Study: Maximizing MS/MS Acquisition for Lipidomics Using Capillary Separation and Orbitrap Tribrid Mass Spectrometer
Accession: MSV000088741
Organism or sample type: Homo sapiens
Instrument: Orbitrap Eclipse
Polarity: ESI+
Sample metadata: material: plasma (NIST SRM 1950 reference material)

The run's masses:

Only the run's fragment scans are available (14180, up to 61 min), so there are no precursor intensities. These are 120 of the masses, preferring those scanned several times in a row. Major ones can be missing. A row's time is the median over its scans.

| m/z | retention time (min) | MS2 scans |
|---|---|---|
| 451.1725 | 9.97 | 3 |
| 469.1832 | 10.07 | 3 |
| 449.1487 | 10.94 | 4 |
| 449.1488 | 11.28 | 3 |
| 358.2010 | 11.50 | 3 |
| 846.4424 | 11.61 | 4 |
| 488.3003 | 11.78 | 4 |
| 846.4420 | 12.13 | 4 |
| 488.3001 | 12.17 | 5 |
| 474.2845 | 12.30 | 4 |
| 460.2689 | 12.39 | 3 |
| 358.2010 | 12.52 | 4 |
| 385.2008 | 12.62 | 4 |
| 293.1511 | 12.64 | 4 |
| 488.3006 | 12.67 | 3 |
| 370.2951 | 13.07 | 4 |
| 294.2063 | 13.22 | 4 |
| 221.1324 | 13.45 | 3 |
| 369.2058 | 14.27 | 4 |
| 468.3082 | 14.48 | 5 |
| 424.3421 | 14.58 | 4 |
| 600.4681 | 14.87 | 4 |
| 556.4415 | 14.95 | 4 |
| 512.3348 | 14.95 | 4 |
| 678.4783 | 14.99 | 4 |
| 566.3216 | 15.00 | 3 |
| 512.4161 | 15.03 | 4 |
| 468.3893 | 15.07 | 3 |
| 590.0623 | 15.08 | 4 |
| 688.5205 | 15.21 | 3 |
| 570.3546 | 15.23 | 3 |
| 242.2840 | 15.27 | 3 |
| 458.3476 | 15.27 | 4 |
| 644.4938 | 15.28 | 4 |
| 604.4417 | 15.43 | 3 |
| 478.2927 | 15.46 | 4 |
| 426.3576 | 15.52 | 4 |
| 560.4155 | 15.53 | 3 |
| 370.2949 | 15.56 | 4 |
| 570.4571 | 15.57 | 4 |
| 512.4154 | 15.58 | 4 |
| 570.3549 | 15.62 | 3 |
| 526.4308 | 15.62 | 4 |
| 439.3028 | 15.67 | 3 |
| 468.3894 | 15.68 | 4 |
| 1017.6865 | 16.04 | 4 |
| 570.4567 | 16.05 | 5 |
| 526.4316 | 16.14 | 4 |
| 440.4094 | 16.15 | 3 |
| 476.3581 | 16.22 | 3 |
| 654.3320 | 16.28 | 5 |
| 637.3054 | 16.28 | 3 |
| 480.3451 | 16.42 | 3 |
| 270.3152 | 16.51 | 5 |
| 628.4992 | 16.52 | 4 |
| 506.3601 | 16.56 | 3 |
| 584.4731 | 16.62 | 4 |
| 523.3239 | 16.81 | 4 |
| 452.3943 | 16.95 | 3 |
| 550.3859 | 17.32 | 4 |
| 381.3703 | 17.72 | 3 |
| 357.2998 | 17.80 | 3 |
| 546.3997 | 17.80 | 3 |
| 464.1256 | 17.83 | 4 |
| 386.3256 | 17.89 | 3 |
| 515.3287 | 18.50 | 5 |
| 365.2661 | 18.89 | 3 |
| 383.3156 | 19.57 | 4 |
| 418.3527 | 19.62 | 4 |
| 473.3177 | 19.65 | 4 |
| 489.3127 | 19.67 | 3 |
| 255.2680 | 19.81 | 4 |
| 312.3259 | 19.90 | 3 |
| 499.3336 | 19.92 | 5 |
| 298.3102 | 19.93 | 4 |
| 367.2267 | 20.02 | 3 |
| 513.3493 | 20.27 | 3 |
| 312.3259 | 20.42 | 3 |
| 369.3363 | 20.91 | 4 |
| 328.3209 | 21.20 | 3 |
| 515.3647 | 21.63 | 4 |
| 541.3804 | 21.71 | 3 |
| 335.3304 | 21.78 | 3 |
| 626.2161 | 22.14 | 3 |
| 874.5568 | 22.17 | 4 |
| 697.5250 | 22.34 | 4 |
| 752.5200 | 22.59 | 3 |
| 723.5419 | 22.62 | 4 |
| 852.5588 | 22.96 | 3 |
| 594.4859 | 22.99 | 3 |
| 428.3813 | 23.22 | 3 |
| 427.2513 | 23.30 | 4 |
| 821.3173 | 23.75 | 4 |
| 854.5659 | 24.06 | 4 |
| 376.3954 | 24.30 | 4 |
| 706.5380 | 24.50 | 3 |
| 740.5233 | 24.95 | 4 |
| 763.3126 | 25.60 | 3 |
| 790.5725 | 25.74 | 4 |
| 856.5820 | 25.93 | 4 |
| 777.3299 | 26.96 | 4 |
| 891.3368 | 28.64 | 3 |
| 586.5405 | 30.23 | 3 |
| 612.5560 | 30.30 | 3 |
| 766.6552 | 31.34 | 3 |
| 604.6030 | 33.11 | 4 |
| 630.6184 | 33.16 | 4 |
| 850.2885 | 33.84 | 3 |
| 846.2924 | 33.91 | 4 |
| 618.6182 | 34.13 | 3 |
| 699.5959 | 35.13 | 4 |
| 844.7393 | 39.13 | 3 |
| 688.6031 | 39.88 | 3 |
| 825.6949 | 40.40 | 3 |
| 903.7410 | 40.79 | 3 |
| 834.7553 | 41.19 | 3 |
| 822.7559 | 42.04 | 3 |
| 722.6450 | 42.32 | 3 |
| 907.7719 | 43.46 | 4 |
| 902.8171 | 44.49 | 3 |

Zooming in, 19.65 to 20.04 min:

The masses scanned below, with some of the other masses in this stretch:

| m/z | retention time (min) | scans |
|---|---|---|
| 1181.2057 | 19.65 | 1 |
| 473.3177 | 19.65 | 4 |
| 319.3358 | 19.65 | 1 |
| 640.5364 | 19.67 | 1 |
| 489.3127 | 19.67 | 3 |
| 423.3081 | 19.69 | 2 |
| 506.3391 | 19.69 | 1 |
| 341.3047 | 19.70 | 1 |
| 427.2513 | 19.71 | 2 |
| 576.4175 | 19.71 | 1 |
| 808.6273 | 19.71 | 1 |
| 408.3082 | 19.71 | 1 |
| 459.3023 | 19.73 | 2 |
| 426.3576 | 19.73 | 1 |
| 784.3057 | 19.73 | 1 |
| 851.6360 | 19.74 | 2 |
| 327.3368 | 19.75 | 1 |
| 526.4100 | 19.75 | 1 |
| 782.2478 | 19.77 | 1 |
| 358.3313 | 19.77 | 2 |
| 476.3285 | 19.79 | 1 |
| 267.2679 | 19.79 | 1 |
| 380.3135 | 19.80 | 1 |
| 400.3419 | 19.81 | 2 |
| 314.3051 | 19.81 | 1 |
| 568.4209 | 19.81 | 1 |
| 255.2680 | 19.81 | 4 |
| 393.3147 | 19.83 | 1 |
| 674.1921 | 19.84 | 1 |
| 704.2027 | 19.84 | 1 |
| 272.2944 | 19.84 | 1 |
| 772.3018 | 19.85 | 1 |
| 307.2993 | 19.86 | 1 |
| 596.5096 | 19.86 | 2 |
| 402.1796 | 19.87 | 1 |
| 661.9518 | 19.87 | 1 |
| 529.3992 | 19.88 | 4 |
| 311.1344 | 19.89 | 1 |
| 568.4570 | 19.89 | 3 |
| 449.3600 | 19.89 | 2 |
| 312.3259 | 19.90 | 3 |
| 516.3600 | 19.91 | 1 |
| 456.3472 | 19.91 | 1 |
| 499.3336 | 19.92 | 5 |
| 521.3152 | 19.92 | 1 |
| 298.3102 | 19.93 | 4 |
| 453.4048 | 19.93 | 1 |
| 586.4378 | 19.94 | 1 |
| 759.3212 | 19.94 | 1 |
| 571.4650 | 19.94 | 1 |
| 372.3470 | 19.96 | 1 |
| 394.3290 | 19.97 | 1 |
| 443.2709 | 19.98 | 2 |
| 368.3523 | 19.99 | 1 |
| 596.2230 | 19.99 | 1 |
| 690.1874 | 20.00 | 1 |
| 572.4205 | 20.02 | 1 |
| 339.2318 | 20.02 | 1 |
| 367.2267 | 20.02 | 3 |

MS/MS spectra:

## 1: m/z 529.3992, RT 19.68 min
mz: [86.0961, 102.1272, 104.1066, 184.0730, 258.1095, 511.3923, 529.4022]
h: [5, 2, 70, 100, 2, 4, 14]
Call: Ranked ion formulas (unconfirmed): C32H53N2O4+ 0.85; C25H58N2O7P+ 0.13. Under C32H53N2O4+: assigned product ions: 104.1066 C5H14NO+, 86.0961 C5H12N+.

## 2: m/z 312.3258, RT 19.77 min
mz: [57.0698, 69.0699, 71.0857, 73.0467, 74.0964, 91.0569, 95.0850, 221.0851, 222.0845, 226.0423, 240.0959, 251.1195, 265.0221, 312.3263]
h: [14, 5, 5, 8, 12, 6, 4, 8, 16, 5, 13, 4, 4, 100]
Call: Tentative composition C20H42NO+.

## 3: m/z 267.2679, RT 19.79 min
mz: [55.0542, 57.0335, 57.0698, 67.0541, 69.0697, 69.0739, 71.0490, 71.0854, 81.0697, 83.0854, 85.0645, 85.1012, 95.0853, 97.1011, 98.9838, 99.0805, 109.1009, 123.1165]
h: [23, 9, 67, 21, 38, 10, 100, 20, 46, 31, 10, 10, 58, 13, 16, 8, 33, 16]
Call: Ion formula C18H35O+; adduct and structure open. Estimated probability 1.00.
Peak formulas, by exact mass:
123.1165 = C9H15+
109.1009 = C8H13+
99.0805 = C6H11O+
97.1011 = C7H13+
95.0853 = C7H11+
85.1012 = C6H13+
85.0645 = C5H9O+
83.0854 = C6H11+
81.0697 = C6H9+
71.0854 = C5H11+
71.0490 = C4H7O+
69.0697 = C5H9+
67.0541 = C5H7+
57.0698 = C4H9+
57.0335 = C3H5O+
55.0542 = C4H7+

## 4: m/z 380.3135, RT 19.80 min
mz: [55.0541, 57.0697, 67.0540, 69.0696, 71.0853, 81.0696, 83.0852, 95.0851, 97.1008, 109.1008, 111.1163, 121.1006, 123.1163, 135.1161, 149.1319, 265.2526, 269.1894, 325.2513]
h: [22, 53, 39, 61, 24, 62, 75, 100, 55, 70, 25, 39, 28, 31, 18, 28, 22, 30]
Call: Tentative composition C21H43NNaO3+. Another ion of the same compound would help confirm this. Estimated probability 0.67.
Peak formulas, by exact mass:
265.2526 = C18H33O+
149.1319 = C11H17+
135.1161 = C10H15+
123.1163 = C9H15+
121.1006 = C9H13+
111.1163 = C8H15+
109.1008 = C8H13+
97.1008 = C7H13+
95.0851 = C7H11+
83.0852 = C6H11+
81.0696 = C6H9+
71.0853 = C5H11+
69.0696 = C5H9+
67.0540 = C5H7+
57.0697 = C4H9+
55.0541 = C4H7+

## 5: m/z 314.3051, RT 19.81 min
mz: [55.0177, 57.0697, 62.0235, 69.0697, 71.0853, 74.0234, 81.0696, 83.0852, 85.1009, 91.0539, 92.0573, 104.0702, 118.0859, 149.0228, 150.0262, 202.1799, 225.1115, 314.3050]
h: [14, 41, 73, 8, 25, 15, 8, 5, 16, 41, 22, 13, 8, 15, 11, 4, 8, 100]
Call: Ion C19H40NO2+, likely [M+H]+ of C19H39NO2; structure open. Estimated probability 0.85.
Peak formulas, by exact mass:
314.3050 = C19H40NO2+ (precursor)
202.1799 = C11H24NO2+
118.0859 = C5H12NO2+
104.0702 = C4H10NO2+
91.0539 = C7H7+
85.1009 = C6H13+
83.0852 = C6H11+
81.0696 = C6H9+
74.0234 = C2H4NO2+
71.0853 = C5H11+
69.0697 = C5H9+
62.0235 = CH4NO2+
57.0697 = C4H9+
55.0177 = C3H3O+

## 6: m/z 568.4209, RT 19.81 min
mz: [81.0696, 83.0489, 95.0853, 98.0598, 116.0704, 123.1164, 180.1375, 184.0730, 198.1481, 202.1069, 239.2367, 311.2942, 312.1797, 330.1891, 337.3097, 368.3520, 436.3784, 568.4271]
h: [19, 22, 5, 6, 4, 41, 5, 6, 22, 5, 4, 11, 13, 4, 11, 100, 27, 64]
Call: Losses from the precursor: C5H8O4 to 436.3784. Ranked ion formulas (unconfirmed): C32H58NO7+ 0.85. Under C32H58NO7+: assigned ions: 436.3784 C27H50NO3+, 368.3520 C23H46NO2+, 337.3097 C22H41O2+, 330.1891 C16H28NO6+, 312.1797 C16H26NO5+, 311.2942 C20H39O2+, 239.2367 C16H31O+, 202.1069 C9H16NO4+, 198.1481 C11H20NO2+, 180.1375 C11H18NO+, 123.1164 C9H15+, 116.0704 C5H10NO2+, 98.0598 C5H8NO+, 95.0853 C7H11+, 83.0489 C5H7O+, 81.0696 C6H9+.

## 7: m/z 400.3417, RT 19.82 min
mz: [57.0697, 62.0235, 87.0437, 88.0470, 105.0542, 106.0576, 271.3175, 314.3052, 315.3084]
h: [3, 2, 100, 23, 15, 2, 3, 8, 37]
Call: Ion formula C23H46NO4+; adduct and structure open. Estimated probability 0.99.
Peak formulas, by exact mass:
314.3052 = C19H40NO2+ (loss of C4H6O2)
105.0542 = C4H9O3+
87.0437 = C4H7O2+

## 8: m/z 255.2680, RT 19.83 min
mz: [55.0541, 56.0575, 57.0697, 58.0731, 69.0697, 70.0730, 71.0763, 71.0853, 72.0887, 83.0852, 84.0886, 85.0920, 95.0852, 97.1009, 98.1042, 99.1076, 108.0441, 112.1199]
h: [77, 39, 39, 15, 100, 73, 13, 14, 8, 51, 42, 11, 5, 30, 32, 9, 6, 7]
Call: Tentative composition C17H35O+. Estimated probability 0.77.
Peak formulas, by exact mass:
97.1009 = C7H13+
95.0852 = C7H11+
83.0852 = C6H11+
71.0853 = C5H11+
69.0697 = C5H9+
57.0697 = C4H9+
55.0541 = C4H7+

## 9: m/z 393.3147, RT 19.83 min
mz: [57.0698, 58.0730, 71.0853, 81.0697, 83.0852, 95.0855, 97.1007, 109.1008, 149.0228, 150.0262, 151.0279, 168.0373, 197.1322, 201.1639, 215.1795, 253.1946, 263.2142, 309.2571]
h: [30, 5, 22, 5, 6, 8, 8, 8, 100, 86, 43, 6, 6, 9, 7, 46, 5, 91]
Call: Small ions: 109.1008 C8H13+, 97.1007 C7H13+, 95.0855 C7H11+, 83.0852 C6H11+, 81.0697 C6H9+, 71.0853 C5H11+, 57.0698 C4H9+.

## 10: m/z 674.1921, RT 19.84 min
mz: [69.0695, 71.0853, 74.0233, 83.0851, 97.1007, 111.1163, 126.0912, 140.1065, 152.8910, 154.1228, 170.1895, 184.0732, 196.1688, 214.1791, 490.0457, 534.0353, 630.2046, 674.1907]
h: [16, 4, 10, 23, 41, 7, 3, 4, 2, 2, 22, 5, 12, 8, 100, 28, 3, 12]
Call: Level 4: C28H36NO18+.
Peak formulas, by exact mass:
674.1907 = C28H36NO18+ (precursor)
534.0353 = C18H16NO18+
490.0457 = C17H16NO16+
214.1791 = C12H24NO2+
196.1688 = C12H22NO+
170.1895 = C11H24N+
111.1163 = C8H15+
97.1007 = C7H13+
83.0851 = C6H11+
69.0695 = C5H9+

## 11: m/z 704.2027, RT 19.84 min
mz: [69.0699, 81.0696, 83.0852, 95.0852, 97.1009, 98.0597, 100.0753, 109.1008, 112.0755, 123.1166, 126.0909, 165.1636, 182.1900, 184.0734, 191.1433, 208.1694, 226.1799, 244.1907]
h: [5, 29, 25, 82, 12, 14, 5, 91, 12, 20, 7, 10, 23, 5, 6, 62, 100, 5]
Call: Small ions: 165.1636 C12H21+, 126.0909 C7H12NO+, 123.1166 C9H15+, 112.0755 C6H10NO+, 109.1008 C8H13+, 98.0597 C5H8NO+, 97.1009 C7H13+, 95.0852 C7H11+, 83.0852 C6H11+, 81.0696 C6H9+, 69.0699 C5H9+.

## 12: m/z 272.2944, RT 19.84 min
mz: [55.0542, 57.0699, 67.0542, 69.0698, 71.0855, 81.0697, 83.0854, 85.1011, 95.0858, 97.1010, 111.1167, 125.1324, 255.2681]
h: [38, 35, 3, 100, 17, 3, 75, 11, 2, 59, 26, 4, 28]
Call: Ion formula C17H38NO+; adduct and structure open. Estimated probability 0.94.
Peak formulas, by exact mass:
255.2681 = C17H35O+ (loss of NH3)
111.1167 = C8H15+
97.1010 = C7H13+
85.1011 = C6H13+
83.0854 = C6H11+
71.0855 = C5H11+
69.0698 = C5H9+
57.0699 = C4H9+
55.0542 = C4H7+

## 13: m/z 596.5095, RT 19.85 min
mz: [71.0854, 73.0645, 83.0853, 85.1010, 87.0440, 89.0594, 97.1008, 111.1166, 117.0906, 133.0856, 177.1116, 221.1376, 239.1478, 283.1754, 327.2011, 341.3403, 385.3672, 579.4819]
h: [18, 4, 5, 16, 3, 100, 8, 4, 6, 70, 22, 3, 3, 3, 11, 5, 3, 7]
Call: Tentatively CCCCCCCCCCCCCCCCCCOCCOCCOCCOCCOCCOCCOCCO or a related isomer (C32H66O8, [M+NH4]+). Estimated probability 0.50. Likely class: Organooxygen compounds.
Peak formulas, by exact mass:
579.4819 = C32H67O8+ (loss of NH3)
327.2011 = C14H31O8+
117.0906 = C6H13O2+
111.1166 = C8H15+
97.1008 = C7H13+
85.1010 = C6H13+
83.0853 = C6H11+
73.0645 = C4H9O+
71.0854 = C5H11+

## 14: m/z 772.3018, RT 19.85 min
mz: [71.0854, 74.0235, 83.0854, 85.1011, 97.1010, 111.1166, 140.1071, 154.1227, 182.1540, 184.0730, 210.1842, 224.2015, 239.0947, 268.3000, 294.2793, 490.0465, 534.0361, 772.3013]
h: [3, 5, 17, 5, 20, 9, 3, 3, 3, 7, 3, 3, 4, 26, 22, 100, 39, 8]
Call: Small ions: 111.1166 C8H15+, 97.1010 C7H13+, 85.1011 C6H13+, 83.0854 C6H11+, 74.0235 C2H4NO2+.

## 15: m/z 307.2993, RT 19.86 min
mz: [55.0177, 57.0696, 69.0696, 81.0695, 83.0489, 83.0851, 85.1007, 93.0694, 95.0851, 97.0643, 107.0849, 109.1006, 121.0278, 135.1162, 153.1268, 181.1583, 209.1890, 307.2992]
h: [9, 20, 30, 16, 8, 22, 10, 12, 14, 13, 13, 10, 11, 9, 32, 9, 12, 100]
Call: Ion formula C21H39O+; adduct and structure open. Estimated probability 0.99.
Peak formulas, by exact mass:
307.2992 = C21H39O+ (precursor)
209.1890 = C14H25O+ (loss of C7H14)
181.1583 = C12H21O+
153.1268 = C10H17O+
135.1162 = C10H15+
109.1006 = C8H13+
107.0849 = C8H11+
97.0643 = C6H9O+
95.0851 = C7H11+
93.0694 = C7H9+
85.1007 = C6H13+
83.0851 = C6H11+
83.0489 = C5H7O+
81.0695 = C6H9+
69.0696 = C5H9+
57.0696 = C4H9+
55.0177 = C3H3O+

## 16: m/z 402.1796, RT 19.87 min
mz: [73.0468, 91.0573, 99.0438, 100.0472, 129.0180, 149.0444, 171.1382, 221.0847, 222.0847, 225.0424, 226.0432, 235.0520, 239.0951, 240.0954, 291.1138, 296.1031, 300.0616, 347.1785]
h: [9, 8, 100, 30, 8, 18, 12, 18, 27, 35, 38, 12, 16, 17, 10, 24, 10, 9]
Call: Small ions: 149.0444 C5H9O5+, 129.0180 C5H5O4+, 99.0438 C5H7O2+.

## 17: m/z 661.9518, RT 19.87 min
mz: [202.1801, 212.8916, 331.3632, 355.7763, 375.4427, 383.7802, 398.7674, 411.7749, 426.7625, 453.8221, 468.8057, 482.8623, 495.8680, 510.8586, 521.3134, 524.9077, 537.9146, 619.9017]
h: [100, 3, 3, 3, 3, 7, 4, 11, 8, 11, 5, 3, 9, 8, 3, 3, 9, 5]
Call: Likely inorganic or metal-containing ion. Estimated probability 0.80.

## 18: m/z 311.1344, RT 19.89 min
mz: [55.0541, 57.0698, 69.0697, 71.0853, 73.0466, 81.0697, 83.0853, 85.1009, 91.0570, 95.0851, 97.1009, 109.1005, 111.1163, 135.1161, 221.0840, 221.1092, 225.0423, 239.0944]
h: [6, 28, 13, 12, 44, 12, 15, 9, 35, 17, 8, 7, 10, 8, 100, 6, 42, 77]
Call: Likely siloxane background ion. Estimated probability 0.95.

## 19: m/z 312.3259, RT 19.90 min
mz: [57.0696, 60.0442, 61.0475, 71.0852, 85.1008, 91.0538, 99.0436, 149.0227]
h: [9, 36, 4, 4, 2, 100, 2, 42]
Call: Ion C20H42NO+, likely [M+H]+ of C20H41NO; structure open.

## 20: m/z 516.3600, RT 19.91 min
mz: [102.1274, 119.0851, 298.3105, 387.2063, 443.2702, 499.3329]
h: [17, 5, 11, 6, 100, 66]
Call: Losses from the precursor: NH3 to 499.3329. Small ions: 119.0851 C9H11+, 102.1274 C6H16N+. Ranked ion formulas (unconfirmed): C32H51ClNO2+ 0.25.

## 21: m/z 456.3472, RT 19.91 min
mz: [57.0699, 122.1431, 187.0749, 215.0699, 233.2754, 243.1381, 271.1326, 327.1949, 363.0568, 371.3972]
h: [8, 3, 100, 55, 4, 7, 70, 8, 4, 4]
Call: Tentative composition C29H46NO3+. Estimated probability 0.79.
Peak formulas, by exact mass:
327.1949 = C21H27O3+
271.1326 = C17H19O3+
243.1381 = C16H19O2+
215.0699 = C13H11O3+
187.0749 = C12H11O2+
57.0699 = C4H9+

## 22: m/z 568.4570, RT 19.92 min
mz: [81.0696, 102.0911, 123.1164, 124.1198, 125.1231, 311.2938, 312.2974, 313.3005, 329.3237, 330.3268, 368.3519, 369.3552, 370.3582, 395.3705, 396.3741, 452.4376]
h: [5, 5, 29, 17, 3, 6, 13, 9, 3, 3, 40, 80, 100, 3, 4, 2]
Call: Tentative composition C33H62NO6+. Estimated probability 0.53.
Peak formulas, by exact mass:
370.3582 = C27H46+•
368.3519 = C23H46NO2+
311.2938 = C20H39O2+
123.1164 = C9H15+
81.0696 = C6H9+

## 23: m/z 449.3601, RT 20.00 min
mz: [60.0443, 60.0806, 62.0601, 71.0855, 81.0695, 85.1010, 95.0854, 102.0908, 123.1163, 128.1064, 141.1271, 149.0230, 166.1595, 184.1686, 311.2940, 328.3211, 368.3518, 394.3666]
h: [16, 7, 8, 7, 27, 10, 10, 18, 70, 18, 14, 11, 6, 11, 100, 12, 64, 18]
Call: Ion C26H50NaO4+, likely [M+Na]+ of C26H50O4; structure open. Another ion of the same compound would help confirm this. Estimated probability 0.89.
Peak formulas, by exact mass:
311.2940 = C20H39O2+
141.1271 = C9H17O+
123.1163 = C9H15+
95.0854 = C7H11+
85.1010 = C6H13+
81.0695 = C6H9+
71.0855 = C5H11+

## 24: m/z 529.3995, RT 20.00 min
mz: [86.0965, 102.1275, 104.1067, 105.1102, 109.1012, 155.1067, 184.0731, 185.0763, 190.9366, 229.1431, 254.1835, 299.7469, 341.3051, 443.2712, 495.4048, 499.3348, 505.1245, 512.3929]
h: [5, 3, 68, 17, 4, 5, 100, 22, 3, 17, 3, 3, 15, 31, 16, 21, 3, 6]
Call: Small ions: 155.1067 C9H15O2+, 104.1067 C5H14NO+. Commonly read as 104.1067 (choline), though other structures fit.

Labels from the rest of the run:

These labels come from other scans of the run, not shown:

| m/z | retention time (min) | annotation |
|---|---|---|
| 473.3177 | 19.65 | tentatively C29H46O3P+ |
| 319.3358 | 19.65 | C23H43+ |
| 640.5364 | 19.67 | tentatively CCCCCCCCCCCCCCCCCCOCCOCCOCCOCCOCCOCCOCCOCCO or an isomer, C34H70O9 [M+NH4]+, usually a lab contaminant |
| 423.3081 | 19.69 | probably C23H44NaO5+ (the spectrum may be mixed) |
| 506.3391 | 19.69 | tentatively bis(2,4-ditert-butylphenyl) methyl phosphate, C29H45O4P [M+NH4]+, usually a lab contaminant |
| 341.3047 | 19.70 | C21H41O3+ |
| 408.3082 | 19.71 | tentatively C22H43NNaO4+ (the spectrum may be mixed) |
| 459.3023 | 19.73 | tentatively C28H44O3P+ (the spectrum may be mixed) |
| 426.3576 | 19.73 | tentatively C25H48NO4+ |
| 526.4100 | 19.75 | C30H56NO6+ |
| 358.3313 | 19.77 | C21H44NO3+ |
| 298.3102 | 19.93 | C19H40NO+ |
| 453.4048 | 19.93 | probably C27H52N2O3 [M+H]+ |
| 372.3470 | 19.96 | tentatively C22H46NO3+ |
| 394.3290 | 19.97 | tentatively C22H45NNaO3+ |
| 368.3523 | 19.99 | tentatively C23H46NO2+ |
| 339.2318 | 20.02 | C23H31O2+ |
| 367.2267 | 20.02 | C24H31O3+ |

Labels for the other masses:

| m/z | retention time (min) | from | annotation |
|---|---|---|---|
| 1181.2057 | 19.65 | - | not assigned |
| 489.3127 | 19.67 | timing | probably [M+H]+ of the molecule that gives 506.3391 (tentatively bis(2,4-ditert-butylphenyl) methyl phosphate), usually a lab contaminant |
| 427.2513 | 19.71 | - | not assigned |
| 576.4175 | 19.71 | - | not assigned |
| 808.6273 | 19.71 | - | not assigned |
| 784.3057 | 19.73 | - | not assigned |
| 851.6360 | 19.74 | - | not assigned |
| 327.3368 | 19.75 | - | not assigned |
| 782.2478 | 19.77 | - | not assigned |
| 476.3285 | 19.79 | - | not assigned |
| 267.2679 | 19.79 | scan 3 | C18H35O+ |
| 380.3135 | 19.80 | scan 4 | tentatively C21H43NNaO3+ |
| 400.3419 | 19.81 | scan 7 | C23H46NO4+ |
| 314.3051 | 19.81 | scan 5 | probably C19H39NO2 [M+H]+ |
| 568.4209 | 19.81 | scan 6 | not assigned |
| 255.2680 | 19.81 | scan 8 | tentatively C17H35O+ |
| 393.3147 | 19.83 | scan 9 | not assigned |
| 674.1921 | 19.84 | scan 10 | C28H36NO18+ |
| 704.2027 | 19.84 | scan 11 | not assigned |
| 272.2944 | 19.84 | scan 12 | C17H38NO+ |
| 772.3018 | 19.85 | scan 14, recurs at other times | not assigned (perhaps background, or a peak's tail) |
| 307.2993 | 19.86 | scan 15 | C21H39O+ |
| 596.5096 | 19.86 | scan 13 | tentatively CCCCCCCCCCCCCCCCCCOCCOCCOCCOCCOCCOCCOCCO or an isomer, C32H66O8 [M+NH4]+, usually a lab contaminant |
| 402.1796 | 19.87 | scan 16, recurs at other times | not assigned (perhaps background, or a peak's tail) |
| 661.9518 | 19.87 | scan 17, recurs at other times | probably an inorganic or metal-containing ion (perhaps background, or a peak's tail) |
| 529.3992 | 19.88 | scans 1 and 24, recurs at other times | not assigned (perhaps background, or a peak's tail) |
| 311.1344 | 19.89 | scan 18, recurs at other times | probably a siloxane background ion (perhaps background, or a peak's tail) |
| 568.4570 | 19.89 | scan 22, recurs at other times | tentatively C33H62NO6+ (perhaps background, or a peak's tail) |
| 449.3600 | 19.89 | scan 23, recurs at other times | probably C26H50O4 [M+Na]+ (perhaps background, or a peak's tail) |
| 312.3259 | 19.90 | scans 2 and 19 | probably C20H41NO [M+H]+ |
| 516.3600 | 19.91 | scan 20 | not assigned |
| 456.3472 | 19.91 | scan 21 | tentatively C29H46NO3+ |
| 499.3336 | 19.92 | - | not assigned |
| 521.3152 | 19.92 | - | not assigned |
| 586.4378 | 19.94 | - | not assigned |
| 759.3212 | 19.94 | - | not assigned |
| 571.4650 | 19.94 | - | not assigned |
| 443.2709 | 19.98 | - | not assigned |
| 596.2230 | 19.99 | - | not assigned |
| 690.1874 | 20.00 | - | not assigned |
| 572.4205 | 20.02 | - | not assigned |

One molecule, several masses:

- At 19.69 min, 2 masses probably come from one molecule, tentatively bis(2,4-ditert-butylphenyl) methyl phosphate (C29H45O4P), usually a lab contaminant: 506.3391 [M+NH4]+ and 489.3127 [M+H]+.